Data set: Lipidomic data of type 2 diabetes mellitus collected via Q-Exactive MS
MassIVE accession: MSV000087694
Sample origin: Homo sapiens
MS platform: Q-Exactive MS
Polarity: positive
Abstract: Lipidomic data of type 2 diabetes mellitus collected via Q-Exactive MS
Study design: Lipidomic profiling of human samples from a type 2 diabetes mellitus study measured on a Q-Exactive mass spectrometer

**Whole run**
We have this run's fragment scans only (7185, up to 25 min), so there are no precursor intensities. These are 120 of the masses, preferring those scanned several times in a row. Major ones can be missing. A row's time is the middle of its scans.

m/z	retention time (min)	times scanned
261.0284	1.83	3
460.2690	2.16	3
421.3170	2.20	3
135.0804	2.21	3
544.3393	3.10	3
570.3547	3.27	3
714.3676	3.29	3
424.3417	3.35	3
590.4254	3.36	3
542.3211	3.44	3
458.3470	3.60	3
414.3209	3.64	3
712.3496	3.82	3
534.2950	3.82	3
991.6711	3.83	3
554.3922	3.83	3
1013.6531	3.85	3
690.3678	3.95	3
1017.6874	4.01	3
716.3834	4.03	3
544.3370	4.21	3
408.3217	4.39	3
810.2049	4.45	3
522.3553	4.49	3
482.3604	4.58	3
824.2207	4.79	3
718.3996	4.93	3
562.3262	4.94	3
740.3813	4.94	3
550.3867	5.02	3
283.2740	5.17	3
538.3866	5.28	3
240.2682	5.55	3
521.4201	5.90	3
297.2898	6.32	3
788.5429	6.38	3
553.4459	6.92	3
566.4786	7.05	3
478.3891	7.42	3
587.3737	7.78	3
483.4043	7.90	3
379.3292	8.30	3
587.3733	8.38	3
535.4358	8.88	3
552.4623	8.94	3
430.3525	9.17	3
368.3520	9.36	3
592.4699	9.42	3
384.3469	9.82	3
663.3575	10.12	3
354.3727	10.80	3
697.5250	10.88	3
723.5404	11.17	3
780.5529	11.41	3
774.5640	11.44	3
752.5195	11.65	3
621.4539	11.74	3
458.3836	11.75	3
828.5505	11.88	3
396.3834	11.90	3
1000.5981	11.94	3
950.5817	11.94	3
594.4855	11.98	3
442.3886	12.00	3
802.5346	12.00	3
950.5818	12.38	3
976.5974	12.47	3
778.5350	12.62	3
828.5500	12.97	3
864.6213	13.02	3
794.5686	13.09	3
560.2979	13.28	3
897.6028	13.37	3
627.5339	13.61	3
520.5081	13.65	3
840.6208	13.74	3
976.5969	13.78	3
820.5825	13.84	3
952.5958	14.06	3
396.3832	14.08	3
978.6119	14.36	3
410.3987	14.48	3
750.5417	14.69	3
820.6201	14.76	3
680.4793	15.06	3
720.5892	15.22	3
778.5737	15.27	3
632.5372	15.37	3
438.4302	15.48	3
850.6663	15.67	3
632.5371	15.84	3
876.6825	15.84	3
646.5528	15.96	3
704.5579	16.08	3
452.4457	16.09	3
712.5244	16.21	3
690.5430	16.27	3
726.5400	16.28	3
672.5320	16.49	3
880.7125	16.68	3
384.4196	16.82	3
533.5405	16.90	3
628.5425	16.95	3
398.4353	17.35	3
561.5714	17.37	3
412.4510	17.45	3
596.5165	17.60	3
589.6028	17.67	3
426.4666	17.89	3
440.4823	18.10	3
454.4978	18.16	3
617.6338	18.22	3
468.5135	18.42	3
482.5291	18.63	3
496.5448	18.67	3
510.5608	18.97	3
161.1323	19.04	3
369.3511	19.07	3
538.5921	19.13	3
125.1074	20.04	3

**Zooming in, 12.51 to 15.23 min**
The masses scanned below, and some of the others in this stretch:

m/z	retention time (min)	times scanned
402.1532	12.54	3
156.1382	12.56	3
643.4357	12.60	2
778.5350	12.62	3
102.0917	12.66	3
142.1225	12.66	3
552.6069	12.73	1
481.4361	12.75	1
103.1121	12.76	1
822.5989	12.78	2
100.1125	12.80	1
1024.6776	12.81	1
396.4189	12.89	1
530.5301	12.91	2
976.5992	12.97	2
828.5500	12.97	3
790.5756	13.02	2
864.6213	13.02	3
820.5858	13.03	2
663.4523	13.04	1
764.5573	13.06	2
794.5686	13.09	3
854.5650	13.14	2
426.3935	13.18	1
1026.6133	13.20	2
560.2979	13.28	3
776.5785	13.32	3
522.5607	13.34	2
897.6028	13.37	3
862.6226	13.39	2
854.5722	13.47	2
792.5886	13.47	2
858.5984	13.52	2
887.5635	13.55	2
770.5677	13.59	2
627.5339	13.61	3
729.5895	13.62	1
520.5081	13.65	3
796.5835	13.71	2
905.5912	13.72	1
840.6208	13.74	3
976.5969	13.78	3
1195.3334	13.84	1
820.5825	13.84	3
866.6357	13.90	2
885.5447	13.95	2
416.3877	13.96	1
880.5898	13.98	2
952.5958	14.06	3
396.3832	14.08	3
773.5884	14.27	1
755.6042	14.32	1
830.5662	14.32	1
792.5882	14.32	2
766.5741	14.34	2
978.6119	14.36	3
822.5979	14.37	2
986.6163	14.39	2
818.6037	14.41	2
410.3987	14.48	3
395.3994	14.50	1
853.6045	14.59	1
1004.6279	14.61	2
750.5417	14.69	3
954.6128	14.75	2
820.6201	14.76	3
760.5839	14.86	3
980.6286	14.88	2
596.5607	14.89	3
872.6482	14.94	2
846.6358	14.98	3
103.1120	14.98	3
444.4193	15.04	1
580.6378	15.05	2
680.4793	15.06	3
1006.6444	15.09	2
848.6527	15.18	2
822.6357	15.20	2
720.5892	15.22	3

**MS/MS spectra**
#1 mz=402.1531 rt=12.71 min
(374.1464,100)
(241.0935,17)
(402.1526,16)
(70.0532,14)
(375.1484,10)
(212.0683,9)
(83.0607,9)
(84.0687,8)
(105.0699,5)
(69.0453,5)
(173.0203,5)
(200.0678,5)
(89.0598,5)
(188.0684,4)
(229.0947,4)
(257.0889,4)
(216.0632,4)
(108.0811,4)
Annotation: Fragments with one fitting formula: 105.0699 C8H9+, 83.0607 C4H7N2+. Formula candidates: C15H22ClN9NaO+ 0.37.

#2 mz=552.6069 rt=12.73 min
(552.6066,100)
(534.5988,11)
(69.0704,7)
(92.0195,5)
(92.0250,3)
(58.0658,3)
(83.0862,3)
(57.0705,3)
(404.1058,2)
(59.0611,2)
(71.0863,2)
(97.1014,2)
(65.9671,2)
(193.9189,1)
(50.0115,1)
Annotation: Best ion formula, uncertain: C37H78NO+. Estimated probability 0.83.
Ranked candidates for C37H77NO [M+H]+:
  11% heptatriacontan-19-yl(oxido)azanium, CCCCCCCCCCCCCCCCCCC(CCCCCCCCCCCCCCCCCC)[NH2+][O-]
  6% 1-(2-hexadecylnonadecylamino)ethanol, CCCCCCCCCCCCCCCCCC(CCCCCCCCCCCCCCCC)CNC(C)O
  83% other
Peak assignments:
  57.0705 C4H9+
  58.0658 C3H8N+
  69.0704 C5H9+
  71.0863 C5H11+
  83.0862 C6H11+
  97.1014 C7H13+
  534.5988 C37H76N+ loss of H2O
  552.6066 C37H78NO+ (precursor)

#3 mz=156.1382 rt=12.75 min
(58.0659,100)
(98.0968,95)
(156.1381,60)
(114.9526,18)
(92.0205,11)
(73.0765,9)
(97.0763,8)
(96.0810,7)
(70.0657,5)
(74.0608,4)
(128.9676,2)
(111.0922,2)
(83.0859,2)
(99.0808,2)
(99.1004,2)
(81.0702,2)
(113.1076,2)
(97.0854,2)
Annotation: [M+H]+ of C9H17NO; best candidate, uncertain: Triacetonamine, CC1(C)CC(=O)CC(C)(C)N1. Estimated probability 0.66.
Ranked candidates for C9H17NO [M+H]+:
  66% Triacetonamine, CC1(C)CC(=O)CC(C)(C)N1
  34% other
Peak assignments:
  58.0659 C3H8N+ loss of C6H10O
  70.0657 C4H8N+ loss of C5H10O
  74.0608 C3H8NO+ loss of C6H10
  96.0810 C6H10N+ loss of C3H8O
  98.0968 C6H12N+ loss of C3H6O
  156.1381 C9H18NO+ (precursor)

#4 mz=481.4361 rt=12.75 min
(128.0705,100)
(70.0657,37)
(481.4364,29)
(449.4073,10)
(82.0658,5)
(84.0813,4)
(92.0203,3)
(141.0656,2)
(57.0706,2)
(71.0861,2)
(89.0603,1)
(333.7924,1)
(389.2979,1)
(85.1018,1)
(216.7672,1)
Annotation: Best ion formula, uncertain: C29H57N2O3+. Another ion of the same compound would help confirm this. Estimated probability 0.81.
Peak assignments:
  70.0657 C4H8N+
  82.0658 C5H8N+
  84.0813 C5H10N+
  128.0705 C6H10NO2+
  481.4364 C29H57N2O3+ (precursor)

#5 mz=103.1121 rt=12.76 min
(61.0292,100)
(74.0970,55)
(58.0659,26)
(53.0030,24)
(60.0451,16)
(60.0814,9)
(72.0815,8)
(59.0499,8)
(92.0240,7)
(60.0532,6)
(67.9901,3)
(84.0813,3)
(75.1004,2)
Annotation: Fragments with one fitting formula: 74.0970 C4H12N+, 72.0815 C4H10N+, 60.0814 C3H10N+.

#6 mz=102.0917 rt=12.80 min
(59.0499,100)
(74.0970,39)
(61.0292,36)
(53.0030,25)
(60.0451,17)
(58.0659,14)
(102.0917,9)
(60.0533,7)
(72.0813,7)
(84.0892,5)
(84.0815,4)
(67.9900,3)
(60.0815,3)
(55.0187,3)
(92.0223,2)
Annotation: Best ion formula, uncertain: C5H12NO+. Estimated probability 0.90.
Peak assignments:
  58.0659 C3H8N+ loss of C2H4O
  59.0499 C3H7O+ loss of C2H5N
  60.0451 C2H6NO+ loss of C3H6
  72.0813 C4H10N+ loss of CH2O
  74.0970 C4H12N+ loss of CO
  102.0917 C5H12NO+ (precursor)

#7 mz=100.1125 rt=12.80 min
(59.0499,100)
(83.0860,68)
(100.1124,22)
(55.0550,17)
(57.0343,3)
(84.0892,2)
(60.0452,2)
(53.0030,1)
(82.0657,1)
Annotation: Ion formula C6H14N+; adduct and structure open.

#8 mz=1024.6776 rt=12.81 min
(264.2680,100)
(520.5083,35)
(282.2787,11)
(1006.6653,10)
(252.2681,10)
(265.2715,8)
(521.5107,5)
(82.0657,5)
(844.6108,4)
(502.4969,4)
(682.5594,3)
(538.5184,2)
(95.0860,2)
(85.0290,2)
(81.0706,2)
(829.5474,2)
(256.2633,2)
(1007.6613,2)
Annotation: Ion formula C52H98NO18+; adduct and structure open.

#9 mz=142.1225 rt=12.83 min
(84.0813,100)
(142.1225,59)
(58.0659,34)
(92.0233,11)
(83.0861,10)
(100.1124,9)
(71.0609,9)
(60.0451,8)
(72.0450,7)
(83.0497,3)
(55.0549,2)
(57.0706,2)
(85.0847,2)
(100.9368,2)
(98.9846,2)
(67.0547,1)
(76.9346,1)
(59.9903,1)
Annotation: Likely formula C8H15NO ([M+H]+, ion C8H16NO+). Estimated probability 0.71.
Peak assignments:
  58.0659 C3H8N+ loss of C5H8O
  60.0451 C2H6NO+ loss of C6H10
  72.0450 C3H6NO+ loss of C5H10
  83.0861 C6H11+ loss of C2H5NO
  84.0813 C5H10N+ loss of C3H6O
  100.1124 C6H14N+ loss of C2H2O
  142.1225 C8H16NO+ (precursor)

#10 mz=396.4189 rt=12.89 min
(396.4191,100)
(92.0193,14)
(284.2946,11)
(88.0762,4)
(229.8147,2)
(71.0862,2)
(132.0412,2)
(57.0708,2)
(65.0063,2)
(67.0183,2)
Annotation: Likely formula C26H53NO ([M+H]+, ion C26H54NO+).

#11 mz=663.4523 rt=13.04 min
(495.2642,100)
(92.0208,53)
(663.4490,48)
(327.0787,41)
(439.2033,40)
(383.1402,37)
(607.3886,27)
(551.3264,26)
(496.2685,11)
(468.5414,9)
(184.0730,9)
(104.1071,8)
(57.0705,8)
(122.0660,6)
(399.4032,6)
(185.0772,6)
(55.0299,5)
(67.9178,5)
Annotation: Best ion formula, uncertain: C42H64O4P+. This spectrum alone may not be enough to confirm it.

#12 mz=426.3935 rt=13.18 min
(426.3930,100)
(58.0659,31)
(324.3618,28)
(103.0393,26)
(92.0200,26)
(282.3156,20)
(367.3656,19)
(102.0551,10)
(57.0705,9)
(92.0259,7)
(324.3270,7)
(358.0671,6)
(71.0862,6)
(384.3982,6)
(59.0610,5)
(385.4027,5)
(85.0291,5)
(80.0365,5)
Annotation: Best ion formula, uncertain: C26H52NO3+. Estimated probability 0.74.
Peak assignments:
  57.0705 C4H9+
  58.0659 C3H8N+
  71.0862 C5H11+
  85.0291 C4H5O2+
  92.0259 C6H4O+•
  102.0551 C4H8NO2+
  103.0393 C4H7O3+
  282.3156 C19H40N+
  324.3270 C21H42NO+
  426.3930 C26H52NO3+ (precursor)

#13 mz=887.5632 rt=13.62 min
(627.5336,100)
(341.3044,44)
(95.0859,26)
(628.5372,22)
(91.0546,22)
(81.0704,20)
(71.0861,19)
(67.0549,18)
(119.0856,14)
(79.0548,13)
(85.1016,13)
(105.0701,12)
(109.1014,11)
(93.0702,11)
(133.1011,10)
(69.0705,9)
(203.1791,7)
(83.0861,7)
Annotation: Best ion formula, uncertain: C47H84O13P+. Estimated probability 0.80. Likely class: Glycerophospholipids.
Peak assignments:
  67.0549 C5H7+
  69.0705 C5H9+
  71.0861 C5H11+
  79.0548 C6H7+
  81.0704 C6H9+
  83.0861 C6H11+
  85.1016 C6H13+
  91.0546 C7H7+
  93.0702 C7H9+
  95.0859 C7H11+
  105.0701 C8H9+
  109.1014 C8H13+
  119.0856 C9H11+
  133.1011 C10H13+
  203.1791 C15H23+

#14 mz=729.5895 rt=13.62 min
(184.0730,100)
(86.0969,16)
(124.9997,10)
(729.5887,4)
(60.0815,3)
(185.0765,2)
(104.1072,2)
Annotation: Fragments are those of a sphingomyelin. Mass fits SM 36:2;O2, C41H81N2O6P, as [M+H]+. Sum composition; the individual chains are not resolved.
Peak assignments:
  86.0969 C5H12N+
  124.9997 C2H6O4P+
  184.0730 C5H15NO4P+
  729.5887 C41H82N2O6P+ (precursor)

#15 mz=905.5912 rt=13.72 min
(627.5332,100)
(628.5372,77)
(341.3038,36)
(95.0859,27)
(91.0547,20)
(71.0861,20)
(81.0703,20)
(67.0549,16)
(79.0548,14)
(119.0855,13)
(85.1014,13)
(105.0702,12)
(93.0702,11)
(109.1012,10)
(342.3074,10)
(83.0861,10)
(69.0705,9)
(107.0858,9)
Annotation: Fragments with one fitting formula: 119.0855 C9H11+, 109.1012 C8H13+, 107.0858 C8H11+, 105.0702 C8H9+, 95.0859 C7H11+, 93.0702 C7H9+, 91.0547 C7H7+, 85.1014 C6H13+, 83.0861 C6H11+, 81.0703 C6H9+, 79.0548 C6H7+, 71.0861 C5H11+, 69.0705 C5H9+, 67.0549 C5H7+.

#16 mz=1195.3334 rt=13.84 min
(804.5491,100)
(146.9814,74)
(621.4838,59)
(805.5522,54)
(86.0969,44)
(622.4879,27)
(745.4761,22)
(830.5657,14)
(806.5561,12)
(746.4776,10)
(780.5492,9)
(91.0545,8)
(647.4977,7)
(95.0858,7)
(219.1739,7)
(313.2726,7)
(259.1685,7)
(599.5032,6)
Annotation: Fragments with one fitting formula: 95.0858 C7H11+, 91.0545 C7H7+, 86.0969 C5H12N+.

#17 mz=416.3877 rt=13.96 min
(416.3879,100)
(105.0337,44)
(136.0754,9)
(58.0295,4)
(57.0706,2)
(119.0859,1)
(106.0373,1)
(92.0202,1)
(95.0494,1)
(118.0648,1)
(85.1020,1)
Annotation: Likely formula C28H49NO ([M+H]+, ion C28H50NO+). Estimated probability 0.97. Likely class: Benzene and substituted derivatives.
Ranked candidates for C28H49NO [M+H]+:
  18% CCCCCCCCCCCCCCCCCCCCN(C)C(=O)c1ccccc1 (in silico)
  82% other
Peak assignments:
  58.0295 C2H4NO+
  105.0337 C7H5O+
  136.0754 C8H10NO+
  416.3879 C28H50NO+ (precursor)

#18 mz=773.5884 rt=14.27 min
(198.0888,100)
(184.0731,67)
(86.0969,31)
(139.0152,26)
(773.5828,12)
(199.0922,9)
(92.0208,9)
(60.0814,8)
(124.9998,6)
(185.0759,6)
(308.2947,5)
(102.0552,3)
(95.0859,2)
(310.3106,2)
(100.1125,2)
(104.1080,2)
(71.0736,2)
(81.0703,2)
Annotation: Best ion formula, uncertain: C43H83NO8P+. The selected precursor is its M+1 isotope peak. Estimated probability 0.73.

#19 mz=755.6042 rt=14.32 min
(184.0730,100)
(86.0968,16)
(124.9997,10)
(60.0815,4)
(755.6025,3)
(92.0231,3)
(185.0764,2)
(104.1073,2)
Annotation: SM 38:3;O2, C43H83N2O6P, [M+H]+; sphingomyelin by its class-specific fragments. Only the total of carbons and double bonds is known.
Peak assignments:
  86.0968 C5H12N+
  124.9997 C2H6O4P+
  184.0730 C5H15NO4P+
  755.6025 C43H84N2O6P+ (precursor)

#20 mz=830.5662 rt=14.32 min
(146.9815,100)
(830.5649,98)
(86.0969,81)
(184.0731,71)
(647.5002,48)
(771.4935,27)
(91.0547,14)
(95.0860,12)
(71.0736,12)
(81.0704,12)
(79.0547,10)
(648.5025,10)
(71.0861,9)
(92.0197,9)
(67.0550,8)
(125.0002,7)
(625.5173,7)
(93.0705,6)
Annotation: Likely formula C46H82NO8P ([M+Na]+, ion C46H82NNaO8P+). Estimated probability 0.92. Likely class: Glycerophospholipids.
Peak assignments:
  67.0550 C5H7+
  71.0861 C5H11+
  79.0547 C6H7+
  81.0704 C6H9+
  86.0969 C5H12N+
  91.0547 C7H7+
  93.0705 C7H9+
  95.0860 C7H11+
  146.9815 C2H5NaO4P+
  647.5002 C34H73NaO7P+
  771.4935 C43H73NaO8P+ loss of C3H9N
  830.5649 C46H82NNaO8P+ (precursor)

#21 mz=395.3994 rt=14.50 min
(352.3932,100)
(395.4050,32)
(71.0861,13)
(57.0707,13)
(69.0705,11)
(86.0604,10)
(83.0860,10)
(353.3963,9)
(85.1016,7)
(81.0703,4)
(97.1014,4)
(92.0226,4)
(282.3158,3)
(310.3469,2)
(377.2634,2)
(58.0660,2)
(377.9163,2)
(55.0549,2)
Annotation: Best ion formula, uncertain: C25H51N2O+.

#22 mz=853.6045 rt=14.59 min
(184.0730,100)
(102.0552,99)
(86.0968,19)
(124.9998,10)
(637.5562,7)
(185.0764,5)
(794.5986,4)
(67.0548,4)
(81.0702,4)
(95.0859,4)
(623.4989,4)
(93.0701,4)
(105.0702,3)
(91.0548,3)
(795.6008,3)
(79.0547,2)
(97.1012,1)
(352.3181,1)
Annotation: Fragments with one fitting formula: 102.0552 C4H8NO2+, 86.0968 C5H12N+.

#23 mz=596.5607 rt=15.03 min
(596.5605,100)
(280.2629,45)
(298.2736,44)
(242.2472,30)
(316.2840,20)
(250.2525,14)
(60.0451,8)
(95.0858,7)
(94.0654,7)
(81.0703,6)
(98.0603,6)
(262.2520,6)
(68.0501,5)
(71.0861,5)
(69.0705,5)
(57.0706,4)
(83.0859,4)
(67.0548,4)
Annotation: Best ion formula, uncertain: C37H74NO4+.

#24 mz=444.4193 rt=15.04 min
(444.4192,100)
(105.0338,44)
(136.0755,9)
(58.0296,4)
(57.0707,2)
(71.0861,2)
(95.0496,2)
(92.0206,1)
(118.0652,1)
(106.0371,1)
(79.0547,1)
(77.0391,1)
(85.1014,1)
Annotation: Likely formula C30H53NO ([M+H]+, ion C30H54NO+). Estimated probability 0.98. Likely class: Benzene and substituted derivatives.
Ranked candidates for C30H53NO [M+H]+:
  18% CCCCCCCCCCCCCCCCCCCCCCN(C)C(=O)c1ccccc1 (in silico)
  82% other
Peak assignments:
  57.0707 C4H9+
  58.0296 C2H4NO+
  71.0861 C5H11+
  105.0338 C7H5O+
  136.0755 C8H10NO+
  444.4192 C30H54NO+ (precursor)

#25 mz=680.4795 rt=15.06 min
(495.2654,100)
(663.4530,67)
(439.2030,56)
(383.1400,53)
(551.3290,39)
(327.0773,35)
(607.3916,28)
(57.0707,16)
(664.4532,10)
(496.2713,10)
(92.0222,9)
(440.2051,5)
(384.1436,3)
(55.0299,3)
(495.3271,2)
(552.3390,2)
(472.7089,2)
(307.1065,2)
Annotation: [M+NH4]+ of C42H63O4P, probably Tris(2,4-di-tert-butylphenyl)phosphate, CC(C)(C)c1ccc(OP(=O)(Oc2ccc(C(C)(C)C)cc2C(C)(C)C)Oc2ccc(C(C)(C)C)cc2C(C)(C)C)c(C(C)(C)C)c1. Estimated probability 0.85. Likely class: Organic phosphoric acids and derivatives.
Ranked candidates for C42H63O4P [M+NH4]+:
  85% Tris(2,4-di-tert-butylphenyl)phosphate, CC(C)(C)c1ccc(OP(=O)(Oc2ccc(C(C)(C)C)cc2C(C)(C)C)Oc2ccc(C(C)(C)C)cc2C(C)(C)C)c(C(C)(C)C)c1
  15% other
Peak assignments:
  57.0707 C4H9+ (*C(C)(C)C)
  439.2030 C26H32O4P+
  495.2654 C30H40O4P+
  551.3290 C34H48O4P+
  607.3916 C38H56O4P+ loss of C4H11N

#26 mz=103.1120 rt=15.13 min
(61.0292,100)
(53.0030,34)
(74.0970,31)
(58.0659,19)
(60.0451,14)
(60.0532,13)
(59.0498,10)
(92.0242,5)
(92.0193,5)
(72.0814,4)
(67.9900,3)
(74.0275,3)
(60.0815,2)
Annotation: Fragments with one fitting formula: 74.0970 C4H12N+.

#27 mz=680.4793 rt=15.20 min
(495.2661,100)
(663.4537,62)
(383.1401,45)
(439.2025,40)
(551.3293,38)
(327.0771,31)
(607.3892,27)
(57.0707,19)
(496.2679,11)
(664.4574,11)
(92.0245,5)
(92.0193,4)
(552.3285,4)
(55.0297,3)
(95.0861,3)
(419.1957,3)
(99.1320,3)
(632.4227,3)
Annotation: [M+NH4]+ of C42H63O4P, probably Tris(2,4-di-tert-butylphenyl)phosphate, CC(C)(C)c1ccc(OP(=O)(Oc2ccc(C(C)(C)C)cc2C(C)(C)C)Oc2ccc(C(C)(C)C)cc2C(C)(C)C)c(C(C)(C)C)c1. Estimated probability 0.84. Likely class: Organic phosphoric acids and derivatives.
Ranked candidates for C42H63O4P [M+NH4]+:
  84% Tris(2,4-di-tert-butylphenyl)phosphate, CC(C)(C)c1ccc(OP(=O)(Oc2ccc(C(C)(C)C)cc2C(C)(C)C)Oc2ccc(C(C)(C)C)cc2C(C)(C)C)c(C(C)(C)C)c1
  16% other
Peak assignments:
  57.0707 C4H9+ (*C(C)(C)C)
  495.2661 C30H40O4P+
  551.3293 C34H48O4P+
  663.4537 C42H64O4P+ loss of NH3

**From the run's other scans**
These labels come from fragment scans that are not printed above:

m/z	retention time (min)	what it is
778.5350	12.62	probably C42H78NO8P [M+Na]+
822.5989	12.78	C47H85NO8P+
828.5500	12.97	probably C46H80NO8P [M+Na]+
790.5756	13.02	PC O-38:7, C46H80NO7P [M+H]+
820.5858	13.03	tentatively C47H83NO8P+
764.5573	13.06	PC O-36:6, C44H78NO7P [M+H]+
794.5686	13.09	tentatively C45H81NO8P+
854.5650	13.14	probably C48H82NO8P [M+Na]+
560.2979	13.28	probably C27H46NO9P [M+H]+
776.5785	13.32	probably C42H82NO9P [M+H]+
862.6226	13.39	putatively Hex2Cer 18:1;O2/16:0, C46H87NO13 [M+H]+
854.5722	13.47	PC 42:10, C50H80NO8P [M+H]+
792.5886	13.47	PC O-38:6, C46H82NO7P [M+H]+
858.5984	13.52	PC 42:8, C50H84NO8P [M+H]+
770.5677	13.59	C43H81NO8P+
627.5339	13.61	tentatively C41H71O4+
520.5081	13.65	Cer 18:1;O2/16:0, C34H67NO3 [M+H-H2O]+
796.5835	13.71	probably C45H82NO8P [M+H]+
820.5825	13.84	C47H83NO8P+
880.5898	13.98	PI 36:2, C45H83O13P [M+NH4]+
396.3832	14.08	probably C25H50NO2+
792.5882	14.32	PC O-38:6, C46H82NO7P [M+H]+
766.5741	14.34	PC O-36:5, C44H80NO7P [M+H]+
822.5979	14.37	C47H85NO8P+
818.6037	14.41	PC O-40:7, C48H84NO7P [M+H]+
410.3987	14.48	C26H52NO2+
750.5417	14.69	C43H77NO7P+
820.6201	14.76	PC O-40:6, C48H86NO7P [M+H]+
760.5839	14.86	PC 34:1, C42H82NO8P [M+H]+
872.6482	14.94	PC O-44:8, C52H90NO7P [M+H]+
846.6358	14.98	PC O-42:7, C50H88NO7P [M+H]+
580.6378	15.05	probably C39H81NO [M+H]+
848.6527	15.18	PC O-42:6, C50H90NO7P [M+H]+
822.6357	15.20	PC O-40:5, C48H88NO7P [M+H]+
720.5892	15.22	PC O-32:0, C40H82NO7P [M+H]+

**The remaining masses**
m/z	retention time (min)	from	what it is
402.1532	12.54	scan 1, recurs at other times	unlabelled (perhaps background, or a peak's tail)
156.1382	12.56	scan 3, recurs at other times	tentatively Triacetonamine, C9H17NO [M+H]+, usually a lab contaminant (perhaps background, or a peak's tail)
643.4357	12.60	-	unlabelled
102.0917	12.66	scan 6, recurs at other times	tentatively C5H12NO+ (perhaps background, or a peak's tail)
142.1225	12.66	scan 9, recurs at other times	probably C8H15NO [M+H]+ (perhaps background, or a peak's tail)
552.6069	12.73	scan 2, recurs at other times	tentatively C37H78NO+ (perhaps background, or a peak's tail)
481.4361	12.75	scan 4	tentatively C29H57N2O3+
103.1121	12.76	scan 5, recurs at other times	unlabelled (perhaps background, or a peak's tail)
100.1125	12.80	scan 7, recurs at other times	probably C6H14N+ (perhaps background, or a peak's tail)
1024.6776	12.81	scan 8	probably C52H98NO18+
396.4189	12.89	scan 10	probably C26H53NO [M+H]+
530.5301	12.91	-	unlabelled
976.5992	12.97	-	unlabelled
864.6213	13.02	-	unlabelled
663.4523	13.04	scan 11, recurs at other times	tentatively C42H64O4P+ (perhaps background, or a peak's tail)
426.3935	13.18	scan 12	tentatively C26H52NO3+
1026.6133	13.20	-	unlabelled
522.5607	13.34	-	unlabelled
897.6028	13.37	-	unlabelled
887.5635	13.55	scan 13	tentatively C47H84O13P+
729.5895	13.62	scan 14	SM 36:2;O2, C41H81N2O6P [M+H]+
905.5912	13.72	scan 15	unlabelled
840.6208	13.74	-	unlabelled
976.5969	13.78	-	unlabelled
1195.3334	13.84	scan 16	unlabelled
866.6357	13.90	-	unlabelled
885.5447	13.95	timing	probably [M+Na]+ of the molecule that gives 880.5898 (PI 36:2)
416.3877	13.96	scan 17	probably C28H49NO [M+H]+
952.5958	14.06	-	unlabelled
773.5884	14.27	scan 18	perhaps an isotope peak of C43H83NO8P+
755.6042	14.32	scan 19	SM 38:3;O2, C43H83N2O6P [M+H]+
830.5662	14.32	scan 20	probably C46H82NO8P [M+Na]+
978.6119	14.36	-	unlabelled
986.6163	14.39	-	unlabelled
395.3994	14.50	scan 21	tentatively C25H51N2O+
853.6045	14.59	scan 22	unlabelled
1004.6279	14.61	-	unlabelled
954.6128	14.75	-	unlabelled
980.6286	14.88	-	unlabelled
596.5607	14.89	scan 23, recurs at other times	tentatively C37H74NO4+ (perhaps background, or a peak's tail)
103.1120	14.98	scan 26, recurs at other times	unlabelled (perhaps background, or a peak's tail)
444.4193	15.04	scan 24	probably C30H53NO [M+H]+
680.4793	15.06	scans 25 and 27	likely Tris(2,4-di-tert-butylphenyl)phosphate, C42H63O4P [M+NH4]+, usually a lab contaminant
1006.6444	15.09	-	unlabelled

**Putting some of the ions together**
- At 13.98 min, 2 masses probably come from one molecule, PI 36:2 (C45H83O13P): 880.5898 [M+NH4]+ and 885.5447 [M+Na]+.